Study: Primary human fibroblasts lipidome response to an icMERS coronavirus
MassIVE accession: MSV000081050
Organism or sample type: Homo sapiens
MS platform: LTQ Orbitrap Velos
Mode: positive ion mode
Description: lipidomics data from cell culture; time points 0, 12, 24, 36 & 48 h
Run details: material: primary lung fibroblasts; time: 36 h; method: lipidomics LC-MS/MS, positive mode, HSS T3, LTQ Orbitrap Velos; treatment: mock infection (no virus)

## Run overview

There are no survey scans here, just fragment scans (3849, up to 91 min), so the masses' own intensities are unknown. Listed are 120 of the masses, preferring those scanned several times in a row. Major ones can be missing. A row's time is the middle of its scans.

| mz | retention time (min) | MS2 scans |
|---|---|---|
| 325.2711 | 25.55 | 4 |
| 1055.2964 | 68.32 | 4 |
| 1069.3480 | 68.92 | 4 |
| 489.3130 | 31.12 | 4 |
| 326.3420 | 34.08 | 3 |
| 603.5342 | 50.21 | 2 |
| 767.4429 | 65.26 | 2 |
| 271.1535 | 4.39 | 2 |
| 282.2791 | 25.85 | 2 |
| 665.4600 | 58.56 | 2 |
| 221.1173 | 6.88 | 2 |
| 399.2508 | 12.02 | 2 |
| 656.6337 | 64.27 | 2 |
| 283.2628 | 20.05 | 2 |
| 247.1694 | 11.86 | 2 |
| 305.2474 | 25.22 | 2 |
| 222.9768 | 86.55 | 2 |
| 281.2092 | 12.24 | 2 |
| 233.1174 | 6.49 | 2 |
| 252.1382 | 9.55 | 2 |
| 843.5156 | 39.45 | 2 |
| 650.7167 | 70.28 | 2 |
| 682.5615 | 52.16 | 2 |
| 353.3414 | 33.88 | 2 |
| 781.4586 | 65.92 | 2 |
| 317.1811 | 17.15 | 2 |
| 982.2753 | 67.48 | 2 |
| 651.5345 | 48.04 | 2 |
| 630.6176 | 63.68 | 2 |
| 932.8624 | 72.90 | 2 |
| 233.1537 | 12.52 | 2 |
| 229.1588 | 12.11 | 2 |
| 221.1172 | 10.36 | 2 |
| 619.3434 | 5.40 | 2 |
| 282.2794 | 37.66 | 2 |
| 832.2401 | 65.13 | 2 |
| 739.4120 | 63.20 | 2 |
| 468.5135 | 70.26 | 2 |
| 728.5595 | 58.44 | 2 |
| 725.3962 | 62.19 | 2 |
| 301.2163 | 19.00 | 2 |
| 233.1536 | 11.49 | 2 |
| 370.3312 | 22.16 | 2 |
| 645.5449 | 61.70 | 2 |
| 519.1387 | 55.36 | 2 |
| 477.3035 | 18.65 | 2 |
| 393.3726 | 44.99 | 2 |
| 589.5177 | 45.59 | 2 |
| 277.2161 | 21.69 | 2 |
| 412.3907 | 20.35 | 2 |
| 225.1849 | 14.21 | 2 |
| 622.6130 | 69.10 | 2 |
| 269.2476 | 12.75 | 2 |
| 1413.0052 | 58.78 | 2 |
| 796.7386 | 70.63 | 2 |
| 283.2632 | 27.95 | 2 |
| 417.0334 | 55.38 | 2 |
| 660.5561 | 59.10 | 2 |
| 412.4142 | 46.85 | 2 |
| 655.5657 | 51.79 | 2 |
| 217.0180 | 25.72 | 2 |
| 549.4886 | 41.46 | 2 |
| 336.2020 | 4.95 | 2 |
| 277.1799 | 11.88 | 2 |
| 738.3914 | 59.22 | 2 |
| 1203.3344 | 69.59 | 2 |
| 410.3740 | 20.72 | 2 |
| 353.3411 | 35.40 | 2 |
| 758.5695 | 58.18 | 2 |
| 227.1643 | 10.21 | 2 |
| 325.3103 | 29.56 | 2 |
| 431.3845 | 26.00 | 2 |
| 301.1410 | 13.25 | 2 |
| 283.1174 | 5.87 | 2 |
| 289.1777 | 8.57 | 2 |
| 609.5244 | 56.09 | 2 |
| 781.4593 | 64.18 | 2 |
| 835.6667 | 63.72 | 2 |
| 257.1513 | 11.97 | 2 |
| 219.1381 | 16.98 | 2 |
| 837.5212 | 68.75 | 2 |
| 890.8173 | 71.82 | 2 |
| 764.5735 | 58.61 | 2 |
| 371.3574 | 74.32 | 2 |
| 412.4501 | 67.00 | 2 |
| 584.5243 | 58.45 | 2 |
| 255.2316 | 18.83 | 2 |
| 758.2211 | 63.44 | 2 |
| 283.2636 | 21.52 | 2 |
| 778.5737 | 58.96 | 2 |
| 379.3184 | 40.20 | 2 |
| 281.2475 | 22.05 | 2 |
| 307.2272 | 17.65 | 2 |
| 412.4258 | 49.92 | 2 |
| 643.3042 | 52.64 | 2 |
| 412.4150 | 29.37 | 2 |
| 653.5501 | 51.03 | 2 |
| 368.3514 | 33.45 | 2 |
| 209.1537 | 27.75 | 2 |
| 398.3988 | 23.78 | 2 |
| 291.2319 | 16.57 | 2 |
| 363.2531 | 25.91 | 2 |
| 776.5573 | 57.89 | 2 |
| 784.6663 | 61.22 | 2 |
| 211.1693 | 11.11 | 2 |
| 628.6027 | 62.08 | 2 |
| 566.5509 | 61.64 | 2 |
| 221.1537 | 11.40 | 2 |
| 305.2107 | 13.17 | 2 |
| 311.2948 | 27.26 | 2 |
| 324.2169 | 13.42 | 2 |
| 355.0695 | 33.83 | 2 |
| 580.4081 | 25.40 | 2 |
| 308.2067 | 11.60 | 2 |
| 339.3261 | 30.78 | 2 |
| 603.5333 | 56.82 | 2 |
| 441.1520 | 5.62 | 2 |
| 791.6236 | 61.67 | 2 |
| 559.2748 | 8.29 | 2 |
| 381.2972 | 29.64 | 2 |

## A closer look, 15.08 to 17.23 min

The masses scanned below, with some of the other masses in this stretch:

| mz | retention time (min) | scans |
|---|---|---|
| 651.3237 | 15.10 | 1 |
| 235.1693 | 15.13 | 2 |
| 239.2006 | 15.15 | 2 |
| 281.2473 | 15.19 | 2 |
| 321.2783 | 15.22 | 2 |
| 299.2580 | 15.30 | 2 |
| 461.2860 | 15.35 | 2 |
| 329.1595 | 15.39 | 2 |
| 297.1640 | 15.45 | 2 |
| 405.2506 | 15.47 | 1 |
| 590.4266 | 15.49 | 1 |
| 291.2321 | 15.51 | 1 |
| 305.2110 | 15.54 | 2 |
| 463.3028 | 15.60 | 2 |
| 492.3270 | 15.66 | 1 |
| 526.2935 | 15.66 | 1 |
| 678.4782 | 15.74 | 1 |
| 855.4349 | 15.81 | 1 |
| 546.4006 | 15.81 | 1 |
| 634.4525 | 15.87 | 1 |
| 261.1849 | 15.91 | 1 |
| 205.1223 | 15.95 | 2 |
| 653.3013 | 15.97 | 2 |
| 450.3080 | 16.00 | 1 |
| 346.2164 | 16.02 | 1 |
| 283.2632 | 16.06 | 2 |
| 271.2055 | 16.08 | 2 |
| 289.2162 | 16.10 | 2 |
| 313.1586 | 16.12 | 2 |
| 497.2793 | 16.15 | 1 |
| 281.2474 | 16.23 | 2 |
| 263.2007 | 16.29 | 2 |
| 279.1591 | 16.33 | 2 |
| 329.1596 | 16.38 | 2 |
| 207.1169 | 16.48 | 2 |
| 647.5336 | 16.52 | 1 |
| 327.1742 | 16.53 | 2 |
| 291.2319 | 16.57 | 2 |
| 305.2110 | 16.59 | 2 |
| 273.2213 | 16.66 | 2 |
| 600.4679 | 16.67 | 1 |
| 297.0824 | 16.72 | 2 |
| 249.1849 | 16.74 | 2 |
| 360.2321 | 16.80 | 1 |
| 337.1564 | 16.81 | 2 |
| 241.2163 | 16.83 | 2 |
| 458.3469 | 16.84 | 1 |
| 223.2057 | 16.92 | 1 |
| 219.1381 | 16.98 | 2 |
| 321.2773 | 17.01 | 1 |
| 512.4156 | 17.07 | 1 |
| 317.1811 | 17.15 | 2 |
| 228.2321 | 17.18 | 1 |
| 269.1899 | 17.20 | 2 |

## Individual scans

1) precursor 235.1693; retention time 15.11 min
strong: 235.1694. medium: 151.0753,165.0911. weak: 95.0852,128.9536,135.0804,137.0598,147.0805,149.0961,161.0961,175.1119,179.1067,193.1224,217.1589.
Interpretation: Likely formula C15H22O2 ([M+H]+, ion C15H23O2+).
Peak formulas, by exact mass: 95.0852 C7H11+ (loss of C8H12O2) | 135.0804 C9H11O+ (loss of C6H12O) | 137.0598 C8H9O2+ (loss of C7H14) | 147.0805 C10H11O+ (loss of C5H12O) | 149.0961 C10H13O+ (loss of C5H10O) | 151.0753 C9H11O2+ (loss of C6H12) | 161.0961 C11H13O+ (loss of C4H10O) | 165.0911 C10H13O2+ (loss of C5H10) | 175.1119 C12H15O+ (loss of C3H8O) | 179.1067 C11H15O2+ (loss of C4H8) | 193.1224 C12H17O2+ (loss of C3H6) | 217.1589 C15H21O+ (loss of H2O) | 235.1694 C15H23O2+ (precursor)

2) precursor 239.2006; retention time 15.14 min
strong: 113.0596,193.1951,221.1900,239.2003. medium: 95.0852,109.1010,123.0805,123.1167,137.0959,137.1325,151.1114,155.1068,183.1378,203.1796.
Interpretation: Likely formula C15H26O2 ([M+H]+, ion C15H27O2+).
Peak formulas, by exact mass: 95.0852 C7H11+ (loss of C8H16O2) | 109.1010 C8H13+ (loss of C7H14O2) | 113.0596 C6H9O2+ (loss of C9H18) | 123.0805 C8H11O+ (loss of C7H16O) | 123.1167 C9H15+ (loss of C6H12O2) | 137.0959 C9H13O+ (loss of C6H14O) | 137.1325 C10H17+ (loss of C5H10O2) | 151.1114 C10H15O+ (loss of C5H12O) | 155.1068 C9H15O2+ (loss of C6H12) | 183.1378 C11H19O2+ (loss of C4H8) | 193.1951 C14H25+ (loss of CH2O2) | 203.1796 C15H23+ (loss of 2 H2O) | 221.1900 C15H25O+ (loss of H2O) | 239.2003 C15H27O2+ (precursor)

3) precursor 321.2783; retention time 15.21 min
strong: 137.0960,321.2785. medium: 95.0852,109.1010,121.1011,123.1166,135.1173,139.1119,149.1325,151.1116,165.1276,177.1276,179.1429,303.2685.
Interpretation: Composition C21H37O2+; not identified further.
Peak formulas, by exact mass: 95.0852 C7H11+ | 109.1010 C8H13+ | 121.1011 C9H13+ | 123.1166 C9H15+ (loss of C12H22O2) | 135.1173 C10H15+ (loss of C11H22O2) | 137.0960 C9H13O+ (loss of C12H24O) | 139.1119 C9H15O+ (loss of C12H22O) | 149.1325 C11H17+ (loss of C10H20O2) | 151.1116 C10H15O+ (loss of C11H22O) | 165.1276 C11H17O+ (loss of C10H20O) | 177.1276 C12H17O+ (loss of C9H20O) | 179.1429 C12H19O+ (loss of C9H18O) | 303.2685 C21H35O+ (loss of H2O) | 321.2785 C21H37O2+ (precursor)

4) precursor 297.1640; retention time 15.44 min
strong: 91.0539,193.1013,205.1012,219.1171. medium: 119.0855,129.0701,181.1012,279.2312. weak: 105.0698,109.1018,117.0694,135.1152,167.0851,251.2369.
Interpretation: Composition C23H21+; not identified further.
Peak formulas, by exact mass: 91.0539 C7H7+ | 105.0698 C8H9+ (loss of C15H12) | 119.0855 C9H11+ (loss of C14H10) | 129.0701 C10H9+ (loss of C13H12) | 167.0851 C13H11+ (loss of C10H10) | 181.1012 C14H13+ (loss of C9H8) | 193.1013 C15H13+ (loss of C8H8) | 205.1012 C16H13+ (loss of C7H8) | 219.1171 C17H15+ (loss of C6H6)

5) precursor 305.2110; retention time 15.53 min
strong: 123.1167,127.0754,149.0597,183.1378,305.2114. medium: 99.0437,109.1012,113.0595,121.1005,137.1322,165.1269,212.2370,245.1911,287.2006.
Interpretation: Composition C19H29O3+; not identified further.
Peak formulas, by exact mass: 99.0437 C5H7O2+ | 109.1012 C8H13+ (loss of C11H16O3) | 113.0595 C6H9O2+ (loss of C13H20O) | 121.1005 C9H13+ (loss of C10H16O3) | 123.1167 C9H15+ (loss of C10H14O3) | 127.0754 C7H11O2+ (loss of C12H18O) | 137.1322 C10H17+ (loss of C9H12O3) | 149.0597 C9H9O2+ (loss of C10H20O) | 165.1269 C11H17O+ (loss of C8H12O2) | 183.1378 C11H19O2+ (loss of C8H10O) | 287.2006 C19H27O2+ (loss of H2O) | 305.2114 C19H29O3+ (precursor)

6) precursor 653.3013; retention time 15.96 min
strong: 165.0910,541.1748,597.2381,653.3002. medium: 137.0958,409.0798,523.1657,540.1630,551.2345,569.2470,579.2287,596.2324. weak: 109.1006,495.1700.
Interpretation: Losses from the precursor: C4H8 to 597.2381. By mass alone: 109.1006 C8H13+.

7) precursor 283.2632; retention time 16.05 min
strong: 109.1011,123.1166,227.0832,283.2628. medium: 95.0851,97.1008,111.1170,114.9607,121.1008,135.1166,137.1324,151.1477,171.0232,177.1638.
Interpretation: Likely formula C18H34O2 ([M+H]+, ion C18H35O2+).
Peak formulas, by exact mass: 95.0851 C7H11+ (loss of C11H24O2) | 97.1008 C7H13+ (loss of C11H22O2) | 109.1011 C8H13+ (loss of C10H22O2) | 111.1170 C8H15+ (loss of C10H20O2) | 121.1008 C9H13+ | 123.1166 C9H15+ (loss of C9H20O2) | 135.1166 C10H15+ | 137.1324 C10H17+ (loss of C8H18O2) | 151.1477 C11H19+ (loss of C7H16O2) | 283.2628 C18H35O2+ (precursor)

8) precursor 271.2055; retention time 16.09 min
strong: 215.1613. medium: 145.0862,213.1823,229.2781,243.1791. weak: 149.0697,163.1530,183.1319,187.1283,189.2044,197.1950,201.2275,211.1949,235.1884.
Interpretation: Composition C19H27O+; not identified further. A better scan would help confirm this. Some main peaks are unassigned, so the spectrum may be mixed.

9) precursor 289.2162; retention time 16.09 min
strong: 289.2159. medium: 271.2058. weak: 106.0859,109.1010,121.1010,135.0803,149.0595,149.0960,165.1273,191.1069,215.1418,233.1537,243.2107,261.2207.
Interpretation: Composition C19H29O2+; not identified further.
Peak formulas, by exact mass: 109.1010 C8H13+ (loss of C11H16O2) | 121.1010 C9H13+ (loss of C10H16O2) | 135.0803 C9H11O+ (loss of C10H18O) | 149.0595 C9H9O2+ (loss of C10H20) | 149.0960 C10H13O+ (loss of C9H16O) | 165.1273 C11H17O+ (loss of C8H12O) | 191.1069 C12H15O2+ (loss of C7H14) | 233.1537 C15H21O2+ (loss of C4H8) | 243.2107 C18H27+ (loss of CH2O2) | 261.2207 C18H29O+ (loss of CO) | 271.2058 C19H27O+ (loss of H2O) | 289.2159 C19H29O2+ (precursor)

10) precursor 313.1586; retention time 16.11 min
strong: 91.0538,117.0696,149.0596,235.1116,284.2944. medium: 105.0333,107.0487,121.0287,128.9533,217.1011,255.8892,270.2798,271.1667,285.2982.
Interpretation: Tentative composition C23H21O+. The call may need more than this one scan.
Peak formulas, by exact mass: 91.0538 C7H7+ | 105.0333 C7H5O+ | 107.0487 C7H7O+ | 117.0696 C9H9+ (loss of C14H12O) | 217.1011 C17H13+ (loss of C6H8O) | 235.1116 C17H15O+ (loss of C6H6)
Possible structures for C23H20O [M+H]+ (probability): 1,3,5-triphenylpent-4-en-1-one, O=C(CC(C=Cc1ccccc1)c1ccccc1)c1ccccc1 (0.11) | other (0.89)

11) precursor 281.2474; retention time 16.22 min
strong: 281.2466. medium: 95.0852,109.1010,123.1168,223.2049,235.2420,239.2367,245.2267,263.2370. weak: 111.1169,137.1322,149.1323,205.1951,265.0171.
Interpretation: Composition C18H33O2+; not identified further.
Peak formulas, by exact mass: 95.0852 C7H11+ (loss of C11H22O2) | 109.1010 C8H13+ (loss of C10H20O2) | 111.1169 C8H15+ (loss of C10H18O2) | 123.1168 C9H15+ (loss of C9H18O2) | 137.1322 C10H17+ (loss of C8H16O2) | 149.1323 C11H17+ (loss of C7H16O2) | 205.1951 C15H25+ (loss of C3H8O2) | 223.2049 C15H27O+ (loss of C3H6O) | 235.2420 C17H31+ (loss of CH2O2) | 239.2367 C16H31O+ (loss of C2H2O) | 245.2267 C18H29+ (loss of 2 H2O) | 263.2370 C18H31O+ (loss of H2O) | 281.2466 C18H33O2+ (precursor)

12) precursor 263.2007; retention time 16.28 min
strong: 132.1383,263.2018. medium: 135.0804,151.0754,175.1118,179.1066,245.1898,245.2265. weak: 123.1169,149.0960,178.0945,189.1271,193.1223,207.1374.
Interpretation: Likely formula C17H26O2 ([M+H]+, ion C17H27O2+).
Peak formulas, by exact mass: 123.1169 C9H15+ (loss of C8H12O2) | 135.0804 C9H11O+ (loss of C8H16O) | 149.0960 C10H13O+ (loss of C7H14O) | 151.0754 C9H11O2+ (loss of C8H16) | 175.1118 C12H15O+ (loss of C5H12O) | 179.1066 C11H15O2+ (loss of C6H12) | 189.1271 C13H17O+ (loss of C4H10O) | 193.1223 C12H17O2+ (loss of C5H10) | 207.1374 C13H19O2+ (loss of C4H8) | 245.1898 C17H25O+ (loss of H2O) | 263.2018 C17H27O2+ (precursor)

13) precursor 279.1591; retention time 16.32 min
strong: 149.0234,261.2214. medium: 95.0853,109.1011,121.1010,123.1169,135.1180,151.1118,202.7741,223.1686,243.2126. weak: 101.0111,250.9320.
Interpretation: Likely formula C16H22O4 ([M+H]+, ion C16H23O4+).
Peak formulas, by exact mass: 95.0853 C7H11+ (loss of C9H12O4) | 109.1011 C8H13+ (loss of C8H10O4) | 121.1010 C9H13+ (loss of C7H10O4) | 123.1169 C9H15+ (loss of C7H8O4) | 149.0234 C8H5O3+ (loss of C8H18O) | 151.1118 C10H15O+ (loss of C6H8O3) | 223.1686 C14H23O2+ (loss of C2O2)

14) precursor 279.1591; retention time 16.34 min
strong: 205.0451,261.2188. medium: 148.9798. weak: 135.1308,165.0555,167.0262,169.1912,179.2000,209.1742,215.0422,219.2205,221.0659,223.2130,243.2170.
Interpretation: Composition C16H23O4+; not identified further. A better scan would help confirm this. Some main peaks are unassigned, so the spectrum may be mixed.

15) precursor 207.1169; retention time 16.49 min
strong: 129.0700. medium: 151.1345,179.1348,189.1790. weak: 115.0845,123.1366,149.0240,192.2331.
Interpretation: Tentative composition C16H15+.
Peak formulas, by exact mass: 129.0700 C10H9+ (loss of C6H6)

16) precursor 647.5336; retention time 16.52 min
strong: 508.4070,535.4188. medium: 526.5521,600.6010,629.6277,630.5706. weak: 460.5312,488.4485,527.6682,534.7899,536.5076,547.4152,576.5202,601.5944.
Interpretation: Reads as inorganic or metal-containing ion. A better scan would help confirm this.

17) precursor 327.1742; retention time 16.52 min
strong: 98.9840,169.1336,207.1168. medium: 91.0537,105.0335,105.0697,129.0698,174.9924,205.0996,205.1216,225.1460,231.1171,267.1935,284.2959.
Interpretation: Tentative composition C24H23O+.

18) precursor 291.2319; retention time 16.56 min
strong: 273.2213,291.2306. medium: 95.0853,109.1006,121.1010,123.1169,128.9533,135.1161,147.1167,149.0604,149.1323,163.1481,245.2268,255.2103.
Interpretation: Composition C19H31O2+; not identified further.
Peak formulas, by exact mass: 95.0853 C7H11+ (loss of C12H20O2) | 109.1006 C8H13+ (loss of C11H18O2) | 121.1010 C9H13+ (loss of C10H18O2) | 123.1169 C9H15+ (loss of C10H16O2) | 135.1161 C10H15+ (loss of C9H16O2) | 147.1167 C11H15+ (loss of C8H16O2) | 149.0604 C9H9O2+ (loss of C10H22) | 149.1323 C11H17+ (loss of C8H14O2) | 163.1481 C12H19+ (loss of C7H12O2) | 245.2268 C18H29+ (loss of CH2O2) | 255.2103 C19H27+ (loss of 2 H2O) | 273.2213 C19H29O+ (loss of H2O) | 291.2306 C19H31O2+ (precursor)
Possible structures for C19H30O2 [M+H]+ (probability): androst-5-en-3beta,17beta-diol, CC12CCC(O)CC1=CCC1C2CCC2(C)C(O)CCC12 (0.15) | other (0.85)

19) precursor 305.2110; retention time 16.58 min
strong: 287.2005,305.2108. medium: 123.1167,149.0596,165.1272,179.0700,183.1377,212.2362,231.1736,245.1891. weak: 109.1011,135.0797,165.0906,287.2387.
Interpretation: Composition C19H29O3+; not identified further.
Peak formulas, by exact mass: 109.1011 C8H13+ (loss of C11H16O3) | 123.1167 C9H15+ (loss of C10H14O3) | 135.0797 C9H11O+ (loss of C10H18O2) | 149.0596 C9H9O2+ (loss of C10H20O) | 165.0906 C10H13O2+ (loss of C9H16O) | 165.1272 C11H17O+ (loss of C8H12O2) | 179.0700 C10H11O3+ (loss of C9H18) | 183.1377 C11H19O2+ (loss of C8H10O) | 231.1736 C16H23O+ (loss of C3H6O2) | 245.1891 C17H25O+ (loss of C2H4O2) | 287.2005 C19H27O2+ (loss of H2O) | 305.2108 C19H29O3+ (precursor)

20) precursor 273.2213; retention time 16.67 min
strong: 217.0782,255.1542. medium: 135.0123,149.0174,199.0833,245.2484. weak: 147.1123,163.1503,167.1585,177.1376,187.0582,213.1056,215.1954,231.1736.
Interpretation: Composition C19H29O+; not identified further. A better scan would help confirm this. Some main peaks are unassigned, so the spectrum may be mixed.

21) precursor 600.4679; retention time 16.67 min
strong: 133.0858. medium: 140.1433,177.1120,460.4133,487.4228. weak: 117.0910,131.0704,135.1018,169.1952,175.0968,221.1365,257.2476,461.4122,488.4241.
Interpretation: Tentatively Polidocanol, CCCCCCCCCCCCOCCOCCOCCOCCOCCOCCOCCOCCOCCO or a related isomer (C30H62O10, [M+NH4]+). Likely class: Organooxygen compounds.
Peak formulas, by exact mass: 117.0910 C6H13O2+ | 133.0858 C6H13O3+ | 177.1120 C8H17O4+ | 257.2476 C16H33O2+

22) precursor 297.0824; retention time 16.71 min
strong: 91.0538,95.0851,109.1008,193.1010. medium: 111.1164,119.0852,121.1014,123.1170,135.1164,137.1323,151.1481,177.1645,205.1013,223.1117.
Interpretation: By mass alone: 119.0852 C9H11+, 95.0851 C7H11+, 91.0538 C7H7+.

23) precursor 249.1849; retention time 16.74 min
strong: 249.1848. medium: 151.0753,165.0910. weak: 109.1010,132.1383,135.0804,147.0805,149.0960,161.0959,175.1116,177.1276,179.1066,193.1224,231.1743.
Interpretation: Likely formula C16H24O2 ([M+H]+, ion C16H25O2+).
Peak formulas, by exact mass: 109.1010 C8H13+ (loss of C8H12O2) | 135.0804 C9H11O+ (loss of C7H14O) | 147.0805 C10H11O+ (loss of C6H14O) | 149.0960 C10H13O+ (loss of C6H12O) | 151.0753 C9H11O2+ (loss of C7H14) | 161.0959 C11H13O+ (loss of C5H12O) | 165.0910 C10H13O2+ (loss of C6H12) | 175.1116 C12H15O+ (loss of C4H10O) | 177.1276 C12H17O+ (loss of C4H8O) | 179.1066 C11H15O2+ (loss of C5H10) | 193.1224 C12H17O2+ (loss of C4H8) | 231.1743 C16H23O+ (loss of H2O) | 249.1848 C16H25O2+ (precursor)

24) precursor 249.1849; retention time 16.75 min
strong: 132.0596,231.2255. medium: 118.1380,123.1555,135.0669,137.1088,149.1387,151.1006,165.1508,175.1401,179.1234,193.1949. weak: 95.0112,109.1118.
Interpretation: Composition C16H25O2+; not identified further. A better scan would help confirm this. Some main peaks are unassigned, so the spectrum may be mixed.

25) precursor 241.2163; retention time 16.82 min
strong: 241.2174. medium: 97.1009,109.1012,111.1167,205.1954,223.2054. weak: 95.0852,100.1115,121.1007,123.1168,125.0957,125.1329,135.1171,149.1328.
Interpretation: Likely formula C15H28O2 ([M+H]+, ion C15H29O2+).
Peak formulas, by exact mass: 95.0852 C7H11+ (loss of C8H18O2) | 97.1009 C7H13+ (loss of C8H16O2) | 109.1012 C8H13+ (loss of C7H16O2) | 111.1167 C8H15+ (loss of C7H14O2) | 121.1007 C9H13+ | 123.1168 C9H15+ (loss of C6H14O2) | 125.0957 C8H13O+ (loss of C7H16O) | 125.1329 C9H17+ (loss of C6H12O2) | 205.1954 C15H25+ (loss of 2 H2O) | 223.2054 C15H27O+ (loss of H2O) | 241.2174 C15H29O2+ (precursor)

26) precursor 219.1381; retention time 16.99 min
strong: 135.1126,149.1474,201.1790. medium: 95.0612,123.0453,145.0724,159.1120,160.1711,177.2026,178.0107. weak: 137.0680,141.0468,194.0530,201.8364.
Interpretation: Composition C14H19O2+; not identified further. A better scan would help confirm this. Some main peaks are unassigned, so the spectrum may be mixed.

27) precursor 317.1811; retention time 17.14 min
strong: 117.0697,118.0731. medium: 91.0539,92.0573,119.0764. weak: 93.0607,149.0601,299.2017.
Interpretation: By mass alone: 117.0697 C9H9+, 91.0539 C7H7+.

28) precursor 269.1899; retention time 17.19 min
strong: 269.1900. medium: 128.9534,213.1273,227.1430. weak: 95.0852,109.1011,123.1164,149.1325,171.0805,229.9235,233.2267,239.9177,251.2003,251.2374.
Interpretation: Composition C19H25O+; not identified further.
Peak formulas, by exact mass: 95.0852 C7H11+ (loss of C12H14O) | 109.1011 C8H13+ (loss of C11H12O) | 123.1164 C9H15+ (loss of C10H10O) | 149.1325 C11H17+ (loss of C8H8O) | 171.0805 C12H11O+ (loss of C7H14) | 213.1273 C15H17O+ (loss of C4H8) | 227.1430 C16H19O+ (loss of C3H6) | 269.1900 C19H25O+ (precursor)

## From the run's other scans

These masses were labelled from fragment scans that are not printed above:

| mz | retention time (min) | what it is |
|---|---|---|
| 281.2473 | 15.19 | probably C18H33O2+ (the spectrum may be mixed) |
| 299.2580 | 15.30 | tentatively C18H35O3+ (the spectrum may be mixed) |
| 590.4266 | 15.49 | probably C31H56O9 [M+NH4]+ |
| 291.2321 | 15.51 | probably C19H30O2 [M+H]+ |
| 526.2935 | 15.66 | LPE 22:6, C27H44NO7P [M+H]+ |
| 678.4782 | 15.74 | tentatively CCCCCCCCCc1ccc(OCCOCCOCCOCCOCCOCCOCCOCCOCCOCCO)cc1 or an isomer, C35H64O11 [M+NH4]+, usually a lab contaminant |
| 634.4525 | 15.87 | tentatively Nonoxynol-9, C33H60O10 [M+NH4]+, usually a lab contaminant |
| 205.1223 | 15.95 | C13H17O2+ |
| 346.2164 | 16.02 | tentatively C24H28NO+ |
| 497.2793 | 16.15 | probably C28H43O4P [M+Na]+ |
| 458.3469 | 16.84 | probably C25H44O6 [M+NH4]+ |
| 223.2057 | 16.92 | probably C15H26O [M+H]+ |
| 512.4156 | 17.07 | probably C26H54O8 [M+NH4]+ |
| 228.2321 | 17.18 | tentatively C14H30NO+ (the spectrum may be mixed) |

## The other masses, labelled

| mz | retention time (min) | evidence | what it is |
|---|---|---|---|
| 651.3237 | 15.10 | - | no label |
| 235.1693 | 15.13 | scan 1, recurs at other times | probably C15H22O2 [M+H]+ (perhaps background, or a peak's tail) |
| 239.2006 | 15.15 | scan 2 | probably C15H26O2 [M+H]+ |
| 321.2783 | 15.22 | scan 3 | C21H37O2+ |
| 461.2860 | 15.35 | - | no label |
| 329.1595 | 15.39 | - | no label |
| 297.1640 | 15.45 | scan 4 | C23H21+ |
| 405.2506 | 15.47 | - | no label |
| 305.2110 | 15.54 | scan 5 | C19H29O3+ |
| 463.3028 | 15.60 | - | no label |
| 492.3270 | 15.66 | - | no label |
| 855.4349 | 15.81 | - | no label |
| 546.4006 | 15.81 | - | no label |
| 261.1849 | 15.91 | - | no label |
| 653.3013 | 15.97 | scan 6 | no label |
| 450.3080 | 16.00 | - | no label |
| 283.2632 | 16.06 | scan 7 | probably C18H34O2 [M+H]+ |
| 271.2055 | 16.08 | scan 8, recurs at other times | probably C19H27O+ (the spectrum may be mixed) (perhaps background, or a peak's tail) |
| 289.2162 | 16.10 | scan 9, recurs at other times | C19H29O2+ (perhaps background, or a peak's tail) |
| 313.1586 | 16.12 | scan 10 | tentatively C23H21O+ |
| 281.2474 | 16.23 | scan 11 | C18H33O2+ |
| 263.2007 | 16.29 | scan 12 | probably C17H26O2 [M+H]+ |
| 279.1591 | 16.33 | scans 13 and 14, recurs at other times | probably C16H22O4 [M+H]+ (perhaps background, or a peak's tail) |
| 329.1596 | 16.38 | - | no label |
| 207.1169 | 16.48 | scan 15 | tentatively C16H15+ |
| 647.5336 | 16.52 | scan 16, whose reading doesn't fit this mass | no label |
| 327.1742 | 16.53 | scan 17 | tentatively C24H23O+ |
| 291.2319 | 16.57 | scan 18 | C19H31O2+ |
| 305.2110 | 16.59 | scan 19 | C19H29O3+ |
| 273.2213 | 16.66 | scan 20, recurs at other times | probably C19H29O+ (the spectrum may be mixed) (perhaps background, or a peak's tail) |
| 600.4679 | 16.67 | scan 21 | tentatively Polidocanol or an isomer, C30H62O10 [M+NH4]+, usually a lab contaminant |
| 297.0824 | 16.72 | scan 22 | no label |
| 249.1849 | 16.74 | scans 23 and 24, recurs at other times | probably C16H24O2 [M+H]+ (perhaps background, or a peak's tail) |
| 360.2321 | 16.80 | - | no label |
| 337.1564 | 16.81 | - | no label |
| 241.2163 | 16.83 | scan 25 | probably C15H28O2 [M+H]+ |
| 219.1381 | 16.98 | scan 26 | probably C14H19O2+ (the spectrum may be mixed) |
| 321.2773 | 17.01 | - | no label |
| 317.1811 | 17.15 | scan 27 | no label |
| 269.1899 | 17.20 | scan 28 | C19H25O+ |